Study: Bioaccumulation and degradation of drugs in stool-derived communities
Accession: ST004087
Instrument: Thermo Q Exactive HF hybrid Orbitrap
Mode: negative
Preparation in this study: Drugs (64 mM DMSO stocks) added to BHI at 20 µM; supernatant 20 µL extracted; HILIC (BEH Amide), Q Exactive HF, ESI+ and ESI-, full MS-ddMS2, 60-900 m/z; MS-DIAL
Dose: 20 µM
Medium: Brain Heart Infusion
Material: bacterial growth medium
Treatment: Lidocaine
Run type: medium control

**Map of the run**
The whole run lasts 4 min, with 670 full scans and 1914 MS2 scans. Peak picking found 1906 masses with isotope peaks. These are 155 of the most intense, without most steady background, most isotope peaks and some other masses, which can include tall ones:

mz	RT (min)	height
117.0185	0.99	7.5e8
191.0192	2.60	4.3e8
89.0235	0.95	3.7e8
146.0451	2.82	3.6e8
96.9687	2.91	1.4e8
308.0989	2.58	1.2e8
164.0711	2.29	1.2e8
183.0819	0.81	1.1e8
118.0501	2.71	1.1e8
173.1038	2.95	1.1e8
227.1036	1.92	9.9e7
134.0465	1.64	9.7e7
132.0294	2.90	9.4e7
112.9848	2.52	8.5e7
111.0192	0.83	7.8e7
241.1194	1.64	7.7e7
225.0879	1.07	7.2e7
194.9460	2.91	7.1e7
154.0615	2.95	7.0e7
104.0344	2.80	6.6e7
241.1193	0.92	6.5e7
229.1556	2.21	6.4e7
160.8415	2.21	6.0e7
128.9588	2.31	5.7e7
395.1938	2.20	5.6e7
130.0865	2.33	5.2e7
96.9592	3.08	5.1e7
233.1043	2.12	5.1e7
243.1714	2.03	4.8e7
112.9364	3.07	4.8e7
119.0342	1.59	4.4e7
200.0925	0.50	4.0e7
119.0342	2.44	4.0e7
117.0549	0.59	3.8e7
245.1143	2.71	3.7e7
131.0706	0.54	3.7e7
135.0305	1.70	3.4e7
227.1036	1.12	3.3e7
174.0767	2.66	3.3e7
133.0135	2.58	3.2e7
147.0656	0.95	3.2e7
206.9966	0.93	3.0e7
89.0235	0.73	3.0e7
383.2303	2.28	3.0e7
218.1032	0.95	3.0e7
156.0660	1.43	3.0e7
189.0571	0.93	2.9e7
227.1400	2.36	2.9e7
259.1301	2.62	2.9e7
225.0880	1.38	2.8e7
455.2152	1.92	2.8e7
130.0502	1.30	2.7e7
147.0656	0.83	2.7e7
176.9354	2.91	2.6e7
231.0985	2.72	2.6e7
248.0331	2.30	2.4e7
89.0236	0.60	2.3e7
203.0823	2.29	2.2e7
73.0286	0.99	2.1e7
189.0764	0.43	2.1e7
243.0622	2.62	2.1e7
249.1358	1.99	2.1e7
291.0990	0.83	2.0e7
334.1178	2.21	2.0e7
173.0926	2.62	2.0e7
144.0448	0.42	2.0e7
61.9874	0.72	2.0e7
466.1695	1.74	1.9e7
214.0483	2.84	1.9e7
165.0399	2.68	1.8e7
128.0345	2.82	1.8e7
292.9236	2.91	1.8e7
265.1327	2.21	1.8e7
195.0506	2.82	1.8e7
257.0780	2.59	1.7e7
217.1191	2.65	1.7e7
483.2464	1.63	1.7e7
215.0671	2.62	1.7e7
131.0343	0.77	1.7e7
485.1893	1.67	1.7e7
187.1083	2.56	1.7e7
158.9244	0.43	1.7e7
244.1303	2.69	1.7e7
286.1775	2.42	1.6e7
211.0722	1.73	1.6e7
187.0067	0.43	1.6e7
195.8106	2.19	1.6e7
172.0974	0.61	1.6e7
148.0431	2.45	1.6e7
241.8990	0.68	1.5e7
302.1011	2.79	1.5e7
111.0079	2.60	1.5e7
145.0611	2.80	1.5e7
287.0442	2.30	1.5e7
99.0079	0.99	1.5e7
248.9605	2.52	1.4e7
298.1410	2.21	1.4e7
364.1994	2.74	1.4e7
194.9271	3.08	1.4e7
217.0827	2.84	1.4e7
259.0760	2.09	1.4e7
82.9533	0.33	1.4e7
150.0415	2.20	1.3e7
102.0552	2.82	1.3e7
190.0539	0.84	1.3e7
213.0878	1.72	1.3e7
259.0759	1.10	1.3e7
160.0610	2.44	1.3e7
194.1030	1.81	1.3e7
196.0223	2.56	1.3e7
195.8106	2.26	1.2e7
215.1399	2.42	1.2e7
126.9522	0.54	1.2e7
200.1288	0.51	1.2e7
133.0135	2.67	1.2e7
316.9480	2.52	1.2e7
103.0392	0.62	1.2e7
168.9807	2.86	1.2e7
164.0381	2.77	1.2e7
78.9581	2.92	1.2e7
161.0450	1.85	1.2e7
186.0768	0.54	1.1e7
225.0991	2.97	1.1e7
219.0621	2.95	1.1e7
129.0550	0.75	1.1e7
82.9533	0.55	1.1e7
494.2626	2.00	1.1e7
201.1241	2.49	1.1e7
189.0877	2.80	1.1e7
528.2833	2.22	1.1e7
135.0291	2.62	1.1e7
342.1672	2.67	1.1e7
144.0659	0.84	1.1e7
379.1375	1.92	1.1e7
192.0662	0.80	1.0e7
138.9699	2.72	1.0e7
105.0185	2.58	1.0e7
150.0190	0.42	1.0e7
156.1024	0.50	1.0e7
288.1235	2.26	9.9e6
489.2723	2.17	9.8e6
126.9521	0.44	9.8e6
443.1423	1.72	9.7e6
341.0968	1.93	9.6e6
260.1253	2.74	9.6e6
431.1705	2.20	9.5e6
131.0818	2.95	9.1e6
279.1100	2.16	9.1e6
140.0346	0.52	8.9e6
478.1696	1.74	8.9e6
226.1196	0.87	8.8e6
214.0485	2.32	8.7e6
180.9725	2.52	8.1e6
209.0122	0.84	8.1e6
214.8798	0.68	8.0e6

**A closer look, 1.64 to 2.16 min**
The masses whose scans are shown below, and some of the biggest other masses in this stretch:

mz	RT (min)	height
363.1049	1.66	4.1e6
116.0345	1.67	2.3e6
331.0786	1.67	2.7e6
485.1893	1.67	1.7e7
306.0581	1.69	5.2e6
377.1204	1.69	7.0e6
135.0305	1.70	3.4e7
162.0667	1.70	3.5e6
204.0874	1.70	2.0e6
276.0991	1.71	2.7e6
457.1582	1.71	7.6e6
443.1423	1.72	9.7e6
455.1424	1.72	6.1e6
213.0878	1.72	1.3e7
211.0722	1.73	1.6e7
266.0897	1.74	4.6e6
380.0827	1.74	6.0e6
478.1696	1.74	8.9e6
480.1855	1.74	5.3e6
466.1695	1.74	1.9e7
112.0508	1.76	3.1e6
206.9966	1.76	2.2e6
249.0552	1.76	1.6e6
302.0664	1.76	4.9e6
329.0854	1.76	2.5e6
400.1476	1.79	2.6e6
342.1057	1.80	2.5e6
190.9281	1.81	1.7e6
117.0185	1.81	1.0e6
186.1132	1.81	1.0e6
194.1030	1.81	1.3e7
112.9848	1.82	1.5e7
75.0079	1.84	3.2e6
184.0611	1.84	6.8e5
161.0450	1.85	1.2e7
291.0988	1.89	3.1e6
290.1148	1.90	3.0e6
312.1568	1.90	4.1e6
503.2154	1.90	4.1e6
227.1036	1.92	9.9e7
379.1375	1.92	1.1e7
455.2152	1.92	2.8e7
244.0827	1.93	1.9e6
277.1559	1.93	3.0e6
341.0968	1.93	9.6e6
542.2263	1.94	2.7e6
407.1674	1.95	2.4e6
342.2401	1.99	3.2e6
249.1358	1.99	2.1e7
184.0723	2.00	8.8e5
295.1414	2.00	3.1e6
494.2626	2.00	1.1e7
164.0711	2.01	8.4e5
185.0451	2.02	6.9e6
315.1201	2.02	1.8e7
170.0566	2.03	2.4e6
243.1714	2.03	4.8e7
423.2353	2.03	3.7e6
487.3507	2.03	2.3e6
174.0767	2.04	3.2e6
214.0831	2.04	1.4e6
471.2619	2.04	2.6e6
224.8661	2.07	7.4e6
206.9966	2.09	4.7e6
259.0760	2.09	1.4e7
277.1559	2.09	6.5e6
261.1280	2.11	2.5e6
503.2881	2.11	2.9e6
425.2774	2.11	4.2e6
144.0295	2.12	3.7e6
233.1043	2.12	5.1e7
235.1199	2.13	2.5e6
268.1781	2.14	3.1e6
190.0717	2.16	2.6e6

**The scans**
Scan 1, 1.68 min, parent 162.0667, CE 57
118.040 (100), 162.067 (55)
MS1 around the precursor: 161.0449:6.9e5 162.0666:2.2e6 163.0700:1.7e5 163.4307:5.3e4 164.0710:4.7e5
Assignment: Best ion formula, uncertain: C8H8N3O-. (p = 0.72).
Annotated peaks: 162.067 C8H8N3O- precursor; 118.040 C6H4N3- (loss of C2H4O)

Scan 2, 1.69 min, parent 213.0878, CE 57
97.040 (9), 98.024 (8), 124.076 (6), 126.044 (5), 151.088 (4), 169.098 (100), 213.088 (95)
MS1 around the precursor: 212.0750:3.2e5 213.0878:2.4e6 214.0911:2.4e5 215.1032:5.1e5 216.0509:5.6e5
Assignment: Ion C9H13N2O4-, likely [M-H]- of C9H14N2O4; structure open. (p = 0.99).
Annotated peaks: 213.088 C9H13N2O4- precursor; 169.098 C8H13N2O2- (loss of CO2); 151.088 C8H11N2O- (loss of CH2O3); 124.076 C7H10NO- (loss of C2H3NO3); 98.024 C4H4NO2- (loss of C5H9NO2); 97.040 C4H5N2O- (loss of C5H8O3)
Structure candidates for C9H14N2O4 [M-H]-, most likely first: Cairomycin A, CC(C)C1NC(=O)C(CC(=O)O)NC1=O (0.36); 3-(5-ethyl-3,6-dioxopiperazin-2-yl)propanoic acid, CCC1NC(=O)C(CCC(=O)O)NC1=O (0.04); CC1NC(=O)C(CCCC(=O)O)NC1=O (in silico) (0.03); none of these (0.57)

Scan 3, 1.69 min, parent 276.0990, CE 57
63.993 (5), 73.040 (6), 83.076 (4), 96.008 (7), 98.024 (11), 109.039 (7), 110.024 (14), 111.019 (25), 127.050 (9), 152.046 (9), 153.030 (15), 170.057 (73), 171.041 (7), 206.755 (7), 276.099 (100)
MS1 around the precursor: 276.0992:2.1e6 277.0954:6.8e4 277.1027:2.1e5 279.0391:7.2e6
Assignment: Ion C13H14N3O4-, likely [M-H]- of C13H15N3O4; structure open. (p = 0.91). Class: Carboxylic acids and derivatives.
Annotated peaks: 276.099 C13H14N3O4- precursor; 171.041 C6H7N2O4- (loss of C7H7N); 170.057 C6H8N3O3- (loss of C7H6O); 153.030 C6H5N2O3- (loss of C7H9NO); 152.046 C6H6N3O2- (loss of C7H8O2); 127.050 C5H7N2O2- (loss of C8H7NO2); 111.019 C4H3N2O2- (loss of C9H11NO2); 110.024 C5H4NO2- (loss of C8H10N2O2); 109.039 C5H5N2O- (loss of C8H9NO3); 98.024 C4H4NO2- (loss of C9H10N2O2); 96.008 C4H2NO2- (loss of C9H12N2O2); 73.040 C2H5N2O-
Structure candidates for C13H15N3O4 [M-H]-, most likely first: NC(=O)CC1NC(=O)C(Cc2ccc(O)cc2)NC1=O (in silico) (0.18); O=C1CNC(=O)C(Cc2ccc(O)cc2)NC(=O)CN1 (in silico) (0.03); none of these (0.79)

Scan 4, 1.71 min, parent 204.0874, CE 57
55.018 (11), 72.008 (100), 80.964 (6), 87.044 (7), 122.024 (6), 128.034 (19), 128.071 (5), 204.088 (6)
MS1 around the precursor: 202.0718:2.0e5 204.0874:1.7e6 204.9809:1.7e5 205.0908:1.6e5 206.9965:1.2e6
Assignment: Composition C8H14NO5-; not identified further. (p = 0.99). Class: Carboxylic acids and derivatives.
Annotated peaks: 204.088 C8H14NO5- precursor; 128.071 C6H10NO2- (loss of C2H4O3); 128.034 C5H6NO3- (loss of C3H8O2); 122.024 C6H4NO2-; 87.044 C4H7O2- (loss of C4H7NO3); 72.008 C2H2NO2- (loss of C6H12O3); 55.018 C3H3O- (loss of C5H11NO4)

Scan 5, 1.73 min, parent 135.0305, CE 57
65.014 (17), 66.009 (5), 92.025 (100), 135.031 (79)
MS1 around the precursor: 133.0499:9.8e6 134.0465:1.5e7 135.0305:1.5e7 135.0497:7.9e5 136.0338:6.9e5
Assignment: Ion C5H3N4O-, likely [M-H]- of C5H4N4O; structure open. (p = 1.00). Class: Imidazopyrimidines.
Annotated peaks: 135.031 C5H3N4O- precursor; 92.025 C4H2N3- (loss of HNCO); 65.014 C3HN2- (loss of C2H2N2O)
Structure candidates for C5H4N4O [M-H]-, most likely first: Hypoxanthine, Oc1ncnc2nc[nH]c12 (0.26); Allopurinol, Oc1ncnc2n[nH]cc12 (0.16); 2-Hydroxypurine, O=c1ncc2[nH]cnc2[nH]1 (0.05); none of these (0.53)

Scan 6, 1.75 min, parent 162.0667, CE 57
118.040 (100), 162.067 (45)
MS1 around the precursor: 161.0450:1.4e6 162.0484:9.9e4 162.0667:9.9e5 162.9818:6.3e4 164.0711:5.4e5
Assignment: Best ion formula, uncertain: C8H8N3O-. (p = 0.62).
Annotated peaks: 162.067 C8H8N3O- precursor; 118.040 C6H4N3- (loss of C2H4O)
Structure candidates for C8H9N3O [M-H]-, most likely first: 2-(benzotriazol-1-yl)ethanol, OCCn1nnc2ccccc21 (0.14); none of these (0.86)

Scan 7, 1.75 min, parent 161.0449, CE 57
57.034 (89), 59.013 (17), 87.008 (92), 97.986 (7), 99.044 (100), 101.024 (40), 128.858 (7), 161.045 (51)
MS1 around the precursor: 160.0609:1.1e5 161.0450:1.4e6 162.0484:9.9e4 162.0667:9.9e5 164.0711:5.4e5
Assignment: Composition C6H9O5-; not identified further. (p = 1.00).
Annotated peaks: 161.045 C6H9O5- precursor; 101.024 C4H5O3- (loss of C2H4O2); 99.044 C5H7O2- (loss of CH2O3); 87.008 C3H3O3- (loss of C3H6O2); 59.013 C2H3O2- (loss of C4H6O3); 57.034 C3H5O- (loss of C3H4O4)

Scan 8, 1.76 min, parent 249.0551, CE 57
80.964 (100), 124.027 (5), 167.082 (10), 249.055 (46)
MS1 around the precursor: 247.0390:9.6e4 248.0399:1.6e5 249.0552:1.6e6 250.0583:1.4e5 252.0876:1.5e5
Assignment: Ion C8H13N2O5S-, likely [M-H]- of C8H14N2O5S; structure open. (p = 0.99). Class: Carboxylic acids and derivatives.
Annotated peaks: 249.055 C8H13N2O5S- precursor; 167.082 C8H11N2O2- (loss of H2O3S); 80.964 HO3S- (loss of C8H12N2O2)
Structure candidates for C8H14N2O5S [M-H]-, most likely first: CC(C)C1NC(=O)C(CS(=O)(=O)O)NC1=O (in silico) (0.16); none of these (0.84)

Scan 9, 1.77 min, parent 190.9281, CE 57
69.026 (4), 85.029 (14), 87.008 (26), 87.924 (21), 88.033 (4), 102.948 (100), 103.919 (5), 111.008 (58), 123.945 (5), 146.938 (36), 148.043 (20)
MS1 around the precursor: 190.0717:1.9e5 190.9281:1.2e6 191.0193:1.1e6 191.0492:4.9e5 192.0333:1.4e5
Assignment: Reads as inorganic or metal-containing ion. (p = 0.80) The spectrum may be mixed.

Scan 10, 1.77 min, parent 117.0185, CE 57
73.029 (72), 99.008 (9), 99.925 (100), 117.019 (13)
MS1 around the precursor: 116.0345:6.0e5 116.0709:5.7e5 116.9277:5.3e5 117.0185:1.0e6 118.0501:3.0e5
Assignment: Likely Succinic acid, O=C(O)CCC(=O)O (C4H6O4, [M-H]-).

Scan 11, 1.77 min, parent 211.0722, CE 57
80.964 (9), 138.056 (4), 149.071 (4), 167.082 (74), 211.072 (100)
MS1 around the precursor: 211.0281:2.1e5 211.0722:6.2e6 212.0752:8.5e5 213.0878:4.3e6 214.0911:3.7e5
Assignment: Composition C9H11N2O4-; not identified further. (p = 1.00).
Annotated peaks: 211.072 C9H11N2O4- precursor; 167.082 C8H11N2O2- (loss of CO2); 149.071 C8H9N2O- (loss of CH2O3); 138.056 C7H8NO2- (loss of C2H3NO2)

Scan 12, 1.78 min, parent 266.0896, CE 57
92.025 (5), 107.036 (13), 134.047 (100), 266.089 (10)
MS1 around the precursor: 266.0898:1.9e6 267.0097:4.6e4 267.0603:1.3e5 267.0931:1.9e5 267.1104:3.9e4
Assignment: Likely Adenosine, Nc1ncnc2c1ncn2C1OC(CO)C(O)C1O (C10H13N5O4, [M-H]-). (p = 0.78).
Annotated peaks: 266.089 C10H12N5O4- precursor; 134.047 C5H4N5- deprotonated adenine; 92.025 C4H2N3- (loss of C6H10N2O4)
Structure candidates for C10H13N5O4 [M-H]-, most likely first: Adenosine, Nc1ncnc2c1ncn2C1OC(CO)C(O)C1O (0.78); none of these (0.22)

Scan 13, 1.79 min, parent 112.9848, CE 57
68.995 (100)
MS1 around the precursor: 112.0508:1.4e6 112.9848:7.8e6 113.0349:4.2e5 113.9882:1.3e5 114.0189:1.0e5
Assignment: Likely Trifluoroacetic acid, O=C(O)C(F)(F)F (C2HF3O2, [M-H]-). (p = 0.77). Class: Carboxylic acids and derivatives. This scan alone may not settle the call.
Annotated peaks: 68.995 CF3- (loss of CO2)
Structure candidates for C2HF3O2 [M-H]-, most likely first: Trifluoroacetic acid, O=C(O)C(F)(F)F (0.77); none of these (0.23)

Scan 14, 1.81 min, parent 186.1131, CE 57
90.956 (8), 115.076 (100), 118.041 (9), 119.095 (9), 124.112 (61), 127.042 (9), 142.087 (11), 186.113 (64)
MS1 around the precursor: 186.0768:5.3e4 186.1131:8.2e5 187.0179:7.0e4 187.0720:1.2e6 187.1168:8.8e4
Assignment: Ion C9H16NO3-, likely [M-H]- of C9H17NO3; structure open. (p = 0.98). Class: Carboxylic acids and derivatives.
Annotated peaks: 186.113 C9H16NO3- precursor; 142.087 C7H12NO2- (loss of C2H4O); 124.112 C8H14N- (loss of CH2O3); 115.076 C6H11O2- (loss of C3H5NO)
Structure candidates for C9H17NO3 [M-H]-, most likely first: 4-methyl-2-(2-oxopropylamino)pentanoic acid, CC(=O)CNC(CC(C)C)C(=O)O (0.50); 3-methyl-2-(2-oxopropylamino)pentanoic acid, CCC(C)C(NCC(C)=O)C(=O)O (0.05); none of these (0.45)

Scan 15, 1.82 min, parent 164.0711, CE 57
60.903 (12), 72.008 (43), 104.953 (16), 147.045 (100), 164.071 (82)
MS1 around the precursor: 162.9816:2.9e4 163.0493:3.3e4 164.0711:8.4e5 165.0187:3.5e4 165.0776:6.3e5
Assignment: Tentatively Phenylalanine, NC(Cc1ccccc1)C(=O)O or a related isomer (C9H11NO2, [M-H]-). (p = 0.52).
Annotated peaks: 164.071 C9H10NO2- precursor; 147.045 C9H7O2- (loss of NH3); 72.008 C2H2NO2- (loss of C7H8)
Structure candidates for C9H11NO2 [M-H]-, most likely first: Phenylalanine, NC(Cc1ccccc1)C(=O)O (0.41); none of these (0.59)

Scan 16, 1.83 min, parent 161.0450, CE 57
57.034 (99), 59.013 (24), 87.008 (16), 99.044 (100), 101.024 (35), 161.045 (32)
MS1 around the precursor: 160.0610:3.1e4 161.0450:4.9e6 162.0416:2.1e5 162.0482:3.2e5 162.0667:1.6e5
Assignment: Composition C6H9O5-; not identified further. (p = 1.00). Class: Fatty Acyls.
Annotated peaks: 161.045 C6H9O5- precursor; 101.024 C4H5O3- (loss of C2H4O2); 99.044 C5H7O2- (loss of CH2O3); 87.008 C3H3O3- (loss of C3H6O2); 59.013 C2H3O2- (loss of C4H6O3); 57.034 C3H5O- (loss of C3H4O4)

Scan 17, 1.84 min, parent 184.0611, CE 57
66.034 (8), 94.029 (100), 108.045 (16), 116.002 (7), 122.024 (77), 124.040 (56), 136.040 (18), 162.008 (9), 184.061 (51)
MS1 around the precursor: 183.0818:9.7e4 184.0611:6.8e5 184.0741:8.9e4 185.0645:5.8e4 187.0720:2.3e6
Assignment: Composition C8H10NO4-; not identified further. (p = 1.00).
Annotated peaks: 184.061 C8H10NO4- precursor; 136.040 C7H6NO2- (loss of CH4O2); 124.040 C6H6NO2- (loss of C2H4O2); 122.024 C6H4NO2- (loss of C2H6O2); 108.045 C6H6NO- (loss of C2H4O3); 94.029 C5H4NO- (loss of C3H6O3); 66.034 C4H4N- (loss of C4H6O4)

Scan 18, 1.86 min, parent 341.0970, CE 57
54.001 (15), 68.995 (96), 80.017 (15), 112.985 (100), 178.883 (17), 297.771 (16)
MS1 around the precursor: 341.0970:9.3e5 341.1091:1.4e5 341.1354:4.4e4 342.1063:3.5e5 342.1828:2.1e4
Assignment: Composition C12H16F3N2O6-; not identified further. (p = 0.98). Class: Carboxylic acids and derivatives. Another ion of the same compound would help confirm this.
Annotated peaks: 112.985 C2F3O2-; 68.995 CF3-

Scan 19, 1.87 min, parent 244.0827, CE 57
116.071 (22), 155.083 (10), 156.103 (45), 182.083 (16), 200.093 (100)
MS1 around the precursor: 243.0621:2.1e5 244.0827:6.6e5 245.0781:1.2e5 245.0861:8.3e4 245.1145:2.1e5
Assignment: Ion C10H14NO6-, likely [M-H]- of C10H15NO6; structure open. (p = 0.99). Class: Carboxylic acids and derivatives.
Annotated peaks: 200.093 C9H14NO4- (loss of CO2); 156.103 C8H14NO2- (loss of C2O4); 116.071 C5H10NO2- (loss of C5H4O4)

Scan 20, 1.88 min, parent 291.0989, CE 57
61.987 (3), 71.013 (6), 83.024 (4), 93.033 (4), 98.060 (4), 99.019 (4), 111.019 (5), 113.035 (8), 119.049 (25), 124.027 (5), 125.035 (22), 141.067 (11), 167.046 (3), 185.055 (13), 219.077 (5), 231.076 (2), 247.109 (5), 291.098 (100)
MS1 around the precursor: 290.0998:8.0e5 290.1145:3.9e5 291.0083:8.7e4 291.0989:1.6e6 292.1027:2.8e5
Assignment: Composition C14H15N2O5-; not identified further. (p = 1.00). Class: Carboxylic acids and derivatives.
Annotated peaks: 291.098 C14H15N2O5- precursor; 247.109 C13H15N2O3- (loss of CO2); 231.076 C12H11N2O3- (loss of C2H4O2); 219.077 C11H11N2O3- (loss of C3H4O2); 185.055 C7H9N2O4- (loss of C7H6O); 167.046 C7H7N2O3- (loss of C7H8O2); 141.067 C6H9N2O2- (loss of C8H6O3); 125.035 C5H5N2O2- (loss of C9H10O3); 119.049 C8H7O- (loss of C6H8N2O4); 113.035 C4H5N2O2- (loss of C10H10O3); 111.019 C4H3N2O2- (loss of C10H12O3); 99.019 C3H3N2O2- (loss of C11H12O3); 98.060 C5H8NO- (loss of C9H7NO4); 93.033 C6H5O- (loss of C8H10N2O4); 83.024 C3H3N2O-; 71.013 C3H3O2-

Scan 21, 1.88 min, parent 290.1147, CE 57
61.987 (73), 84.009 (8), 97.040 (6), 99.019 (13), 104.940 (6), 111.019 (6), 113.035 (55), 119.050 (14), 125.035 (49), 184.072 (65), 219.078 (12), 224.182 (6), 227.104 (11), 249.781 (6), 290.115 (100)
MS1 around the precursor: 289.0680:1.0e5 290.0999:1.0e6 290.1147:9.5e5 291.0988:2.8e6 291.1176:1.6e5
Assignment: Composition C14H16N3O4-; not identified further. (p = 0.95). Class: Carboxylic acids and derivatives.
Annotated peaks: 290.115 C14H16N3O4- precursor; 184.072 C7H10N3O3- (loss of C7H6O); 125.035 C5H5N2O2- (loss of C9H11NO2); 119.050 C8H7O- (loss of C6H9N3O3); 113.035 C4H5N2O2- (loss of C10H11NO2); 111.019 C4H3N2O2- (loss of C10H13NO2); 99.019 C3H3N2O2- (loss of C11H13NO2); 97.040 C4H5N2O- (loss of C10H11NO3); 84.009 C3H2NO2-

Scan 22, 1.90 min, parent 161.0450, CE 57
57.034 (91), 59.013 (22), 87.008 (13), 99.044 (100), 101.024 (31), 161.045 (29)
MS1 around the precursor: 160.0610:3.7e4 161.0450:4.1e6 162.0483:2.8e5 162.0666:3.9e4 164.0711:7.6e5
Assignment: Composition C6H9O5-; not identified further. (p = 1.00). Class: Fatty Acyls.
Annotated peaks: 161.045 C6H9O5- precursor; 101.024 C4H5O3- (loss of C2H4O2); 99.044 C5H7O2- (loss of CH2O3); 87.008 C3H3O3- (loss of C3H6O2); 59.013 C2H3O2- (loss of C4H6O3); 57.034 C3H5O- (loss of C3H4O4)

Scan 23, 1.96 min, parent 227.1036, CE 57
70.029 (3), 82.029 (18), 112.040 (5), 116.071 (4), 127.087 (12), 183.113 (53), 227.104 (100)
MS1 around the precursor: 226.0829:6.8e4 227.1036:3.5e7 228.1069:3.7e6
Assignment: Composition C10H15N2O4-; not identified further. (p = 1.00). Class: Carboxylic acids and derivatives.
Annotated peaks: 227.104 C10H15N2O4- precursor; 183.113 C9H15N2O2- (loss of CO2); 127.087 C6H11N2O- (loss of C4H4O3); 116.071 C5H10NO2- (loss of C5H5NO2); 112.040 C5H6NO2- (loss of C5H9NO2); 82.029 C4H4NO- (loss of C6H11NO3); 70.029 C3H4NO- (loss of C7H11NO3)

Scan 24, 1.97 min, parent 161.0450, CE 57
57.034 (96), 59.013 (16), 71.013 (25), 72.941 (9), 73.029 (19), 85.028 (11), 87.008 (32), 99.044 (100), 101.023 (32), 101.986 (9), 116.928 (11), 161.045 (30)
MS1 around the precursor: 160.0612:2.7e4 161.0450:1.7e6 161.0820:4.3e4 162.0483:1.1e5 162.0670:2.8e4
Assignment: C6H10O5, [M-H]-: Meglutol or an isomer (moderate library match). CC(O)(CC(=O)O)CC(=O)O. Compound class: Fatty Acyls.
Annotated peaks: 161.045 C6H9O5- precursor; 101.023 C4H5O3- (loss of C2H4O2); 99.044 C5H7O2- (loss of CH2O3); 73.029 C3H5O2- (loss of C3H4O3); 59.013 C2H3O2- (loss of C4H6O3); 57.034 C3H5O- (loss of C3H4O4)

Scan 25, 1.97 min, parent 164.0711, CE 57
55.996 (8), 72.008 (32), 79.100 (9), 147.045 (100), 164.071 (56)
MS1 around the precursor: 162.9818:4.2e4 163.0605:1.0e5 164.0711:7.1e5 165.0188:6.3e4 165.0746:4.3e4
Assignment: Ion C9H10NO2-, likely [M-H]- of C9H11NO2; structure open. (p = 0.95).
Annotated peaks: 164.071 C9H10NO2- precursor; 147.045 C9H7O2- (loss of NH3); 72.008 C2H2NO2- (loss of C7H8)
Structure candidates for C9H11NO2 [M-H]-, most likely first: Phenylalanine, NC(Cc1ccccc1)C(=O)O (0.39); none of these (0.61)

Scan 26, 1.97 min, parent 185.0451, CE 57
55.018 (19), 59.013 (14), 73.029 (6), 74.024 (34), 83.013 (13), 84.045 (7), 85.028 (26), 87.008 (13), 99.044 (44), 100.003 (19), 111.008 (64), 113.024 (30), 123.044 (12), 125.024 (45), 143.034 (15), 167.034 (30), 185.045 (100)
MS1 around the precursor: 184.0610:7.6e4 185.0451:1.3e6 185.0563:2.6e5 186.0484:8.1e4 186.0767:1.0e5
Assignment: Level 4: C8H9O5-.
Annotated peaks: 185.045 C8H9O5- precursor; 167.034 C8H7O4- (loss of H2O); 143.034 C6H7O4- (loss of C2H2O); 125.024 C6H5O3- (loss of C2H4O2); 123.044 C7H7O2- (loss of CH2O3); 113.024 C5H5O3- (loss of C3H4O2); 111.008 C5H3O3- (loss of C3H6O2); 99.044 C5H7O2- (loss of C3H2O3); 87.008 C3H3O3- (loss of C5H6O2); 85.028 C4H5O2- (loss of C4H4O3); 83.013 C4H3O2- (loss of C4H6O3); 73.029 C3H5O2- (loss of C5H4O3); 59.013 C2H3O2- (loss of C6H6O3); 55.018 C3H3O- (loss of C5H6O4)

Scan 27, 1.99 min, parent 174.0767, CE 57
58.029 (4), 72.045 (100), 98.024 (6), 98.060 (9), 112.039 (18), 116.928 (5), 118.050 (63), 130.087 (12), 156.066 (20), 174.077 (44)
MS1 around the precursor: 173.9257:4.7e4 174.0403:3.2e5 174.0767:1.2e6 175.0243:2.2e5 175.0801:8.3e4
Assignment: Composition C7H12NO4-; not identified further. (p = 1.00). Class: Carboxylic acids and derivatives.
Annotated peaks: 174.077 C7H12NO4- precursor; 156.066 C7H10NO3- (loss of H2O); 130.087 C6H12NO2- (loss of CO2); 118.050 C4H8NO3- (loss of C3H4O); 112.039 C5H6NO2- (loss of C2H6O2); 98.060 C5H8NO- (loss of C2H4O3); 98.024 C4H4NO2- (loss of C3H8O2); 72.045 C3H6NO- (loss of C4H6O3); 58.029 C2H4NO- (loss of C5H8O3)

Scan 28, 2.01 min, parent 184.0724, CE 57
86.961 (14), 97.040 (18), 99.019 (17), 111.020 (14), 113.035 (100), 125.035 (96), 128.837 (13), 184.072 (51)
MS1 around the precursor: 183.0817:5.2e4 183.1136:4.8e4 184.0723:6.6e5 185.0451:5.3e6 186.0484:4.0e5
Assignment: Ion C7H10N3O3-, likely [M-H]- of C7H11N3O3; structure open. (p = 0.97). Class: Carboxylic acids and derivatives.
Annotated peaks: 184.072 C7H10N3O3- precursor; 125.035 C5H5N2O2- (loss of C2H5NO); 113.035 C4H5N2O2- (loss of C3H5NO); 111.020 C4H3N2O2- (loss of C3H7NO); 99.019 C3H3N2O2- (loss of C4H7NO); 97.040 C4H5N2O- (loss of C3H5NO2)
Structure candidates for C7H11N3O3 [M-H]-, most likely first: 3-[(2S)-3,6-dioxopiperazin-2-yl]propanamide, NC(=O)CCC1NC(=O)CNC1=O (in silico) (0.15); 2-(5-methyl-3,6-dioxopiperazin-2-yl)acetamide, CC1NC(=O)C(CC(N)=O)NC1=O (0.03); none of these (0.82)

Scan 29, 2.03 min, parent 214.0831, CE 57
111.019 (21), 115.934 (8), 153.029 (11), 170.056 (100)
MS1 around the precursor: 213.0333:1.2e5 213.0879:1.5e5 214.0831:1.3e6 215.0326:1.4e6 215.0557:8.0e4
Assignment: Ion C8H12N3O4-, likely [M-H]- of C8H13N3O4; structure open. (p = 0.99).
Annotated peaks: 170.056 C6H8N3O3- (loss of C2H4O); 153.029 C6H5N2O3- (loss of C2H7NO); 111.019 C4H3N2O2- (loss of C4H9NO2)

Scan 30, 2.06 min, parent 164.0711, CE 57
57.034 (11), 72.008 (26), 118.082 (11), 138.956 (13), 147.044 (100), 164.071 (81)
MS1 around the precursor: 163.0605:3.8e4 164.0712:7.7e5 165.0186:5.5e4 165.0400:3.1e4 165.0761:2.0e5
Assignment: Composition C9H10NO2-; not identified further. (p = 1.00).
Annotated peaks: 164.071 C9H10NO2- precursor; 147.044 C9H7O2- (loss of NH3); 72.008 C2H2NO2- (loss of C7H8); 57.034 C3H5O- (loss of C6H5NO)

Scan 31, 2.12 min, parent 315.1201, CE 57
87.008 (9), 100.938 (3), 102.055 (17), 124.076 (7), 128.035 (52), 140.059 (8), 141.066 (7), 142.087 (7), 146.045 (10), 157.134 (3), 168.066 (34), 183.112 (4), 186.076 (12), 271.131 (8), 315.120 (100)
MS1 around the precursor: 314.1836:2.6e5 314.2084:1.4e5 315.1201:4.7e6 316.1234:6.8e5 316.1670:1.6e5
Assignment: Composition C13H19N2O7-; not identified further. (p = 1.00). Class: Carboxylic acids and derivatives.
Annotated peaks: 315.120 C13H19N2O7- precursor; 186.076 C8H12NO4- (loss of C5H7NO3); 183.112 C9H15N2O2- (loss of C4H4O5); 168.066 C8H10NO3- (loss of C5H9NO4); 146.045 C5H8NO4- (loss of C8H11NO3); 142.087 C7H12NO2- (loss of C6H7NO5); 141.066 C6H9N2O2- (loss of C7H10O5); 128.035 C5H6NO3- (loss of C8H13NO4); 124.076 C7H10NO- (loss of C6H9NO6); 102.055 C4H8NO2-; 87.008 C3H3O3-

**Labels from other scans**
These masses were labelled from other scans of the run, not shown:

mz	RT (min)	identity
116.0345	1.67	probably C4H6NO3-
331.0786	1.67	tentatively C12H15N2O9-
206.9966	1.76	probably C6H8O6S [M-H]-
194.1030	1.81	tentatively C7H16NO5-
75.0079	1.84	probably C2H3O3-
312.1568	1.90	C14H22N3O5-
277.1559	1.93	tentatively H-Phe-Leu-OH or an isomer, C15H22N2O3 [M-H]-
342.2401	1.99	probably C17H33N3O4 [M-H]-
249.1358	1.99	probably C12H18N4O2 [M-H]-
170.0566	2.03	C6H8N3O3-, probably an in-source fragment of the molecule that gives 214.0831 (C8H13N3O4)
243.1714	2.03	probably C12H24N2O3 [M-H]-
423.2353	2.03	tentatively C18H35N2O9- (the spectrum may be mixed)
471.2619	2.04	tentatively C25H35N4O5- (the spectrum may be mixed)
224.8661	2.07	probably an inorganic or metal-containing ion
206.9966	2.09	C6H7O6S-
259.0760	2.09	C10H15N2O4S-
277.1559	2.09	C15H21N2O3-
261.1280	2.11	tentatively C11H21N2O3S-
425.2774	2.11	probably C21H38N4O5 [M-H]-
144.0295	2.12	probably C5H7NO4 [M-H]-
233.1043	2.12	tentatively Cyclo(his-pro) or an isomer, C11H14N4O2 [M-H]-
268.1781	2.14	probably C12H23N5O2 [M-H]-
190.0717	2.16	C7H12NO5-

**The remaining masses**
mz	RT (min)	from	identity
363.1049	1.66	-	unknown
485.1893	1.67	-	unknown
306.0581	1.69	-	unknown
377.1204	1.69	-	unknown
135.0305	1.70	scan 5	probably C5H4N4O [M-H]-
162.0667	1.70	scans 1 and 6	tentatively C8H8N3O-
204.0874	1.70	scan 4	C8H14NO5-
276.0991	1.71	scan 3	probably C13H15N3O4 [M-H]-
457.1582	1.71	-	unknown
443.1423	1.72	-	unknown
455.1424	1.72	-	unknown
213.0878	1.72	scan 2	probably C9H14N2O4 [M-H]-
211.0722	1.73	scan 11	C9H11N2O4-
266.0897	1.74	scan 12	likely Adenosine, C10H13N5O4 [M-H]-
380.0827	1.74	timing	probably [M+CF3COO]- of the molecule that gives 266.0897 (likely Adenosine)
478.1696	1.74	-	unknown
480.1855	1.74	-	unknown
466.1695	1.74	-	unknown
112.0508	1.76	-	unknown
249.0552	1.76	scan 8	probably C8H14N2O5S [M-H]-
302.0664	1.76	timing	probably [M+Cl]- of the molecule that gives 266.0897 (likely Adenosine)
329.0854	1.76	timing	probably [M+NO3]- of the molecule that gives 266.0897 (likely Adenosine)
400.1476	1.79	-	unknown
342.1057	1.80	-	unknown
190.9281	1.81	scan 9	probably an inorganic or metal-containing ion
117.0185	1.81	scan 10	likely Succinic acid, C4H6O4 [M-H]-
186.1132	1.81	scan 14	probably C9H17NO3 [M-H]-
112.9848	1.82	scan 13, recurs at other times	likely Trifluoroacetic acid, C2HF3O2 [M-H]-, usually a lab contaminant (perhaps background, or a peak's tail)
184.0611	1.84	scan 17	C8H10NO4-
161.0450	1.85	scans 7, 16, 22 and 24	tentatively Meglutol or an isomer, C6H10O5 [M-H]-
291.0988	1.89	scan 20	C14H15N2O5-
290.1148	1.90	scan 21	C14H16N3O4-
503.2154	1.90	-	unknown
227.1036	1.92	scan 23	C10H15N2O4-, which with 341.0968 and 455.2152 fits [M-H]- of C10H16N2O4
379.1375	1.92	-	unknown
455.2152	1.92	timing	probably [2M-H]- of the molecule that gives 227.1036 (C10H16N2O4)
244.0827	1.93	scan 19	probably C10H15NO6 [M-H]-
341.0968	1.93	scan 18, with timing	probably [M+CF3COO]- of the molecule that gives 227.1036 (C10H16N2O4)
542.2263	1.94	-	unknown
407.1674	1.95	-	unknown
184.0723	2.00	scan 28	probably C7H11N3O3 [M-H]-
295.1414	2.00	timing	probably [M+HCOO]- of the molecule that gives 249.1358 (C12H18N4O2)
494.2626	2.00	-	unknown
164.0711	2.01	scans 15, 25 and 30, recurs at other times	tentatively Phenylalanine or an isomer, C9H11NO2 [M-H]- (perhaps background, or a peak's tail)
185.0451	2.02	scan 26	C8H9O5-
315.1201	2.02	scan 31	C13H19N2O7-
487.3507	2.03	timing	probably [2M-H]- of the molecule that gives 243.1714 (C12H24N2O3)
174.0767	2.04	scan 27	C7H12NO4-
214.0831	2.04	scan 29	probably C8H13N3O4 [M-H]-
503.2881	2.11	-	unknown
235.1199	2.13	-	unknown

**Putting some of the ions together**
- At 1.74 min, 4 masses probably come from one molecule, likely Adenosine (C10H13N5O4): 266.0897 [M-H]-, 302.0664 [M+Cl]-, 329.0854 [M+NO3]- and 380.0827 [M+CF3COO]-.
- At 1.92 min, 3 masses probably come from one molecule, C10H16N2O4: 227.1036 [M-H]-, 341.0968 [M+CF3COO]- and 455.2152 [2M-H]-.
- At 1.99 min, 2 masses probably come from one molecule, C12H18N4O2: 249.1358 [M-H]- and 295.1414 [M+HCOO]-.
- At 2.03 min, 2 masses probably come from one molecule, C12H24N2O3: 243.1714 [M-H]- and 487.3507 [2M-H]-.
- At 2.04 min, 2 masses probably come from one molecule, C8H13N3O4: 214.0831 [M-H]- and 170.0566 fragment.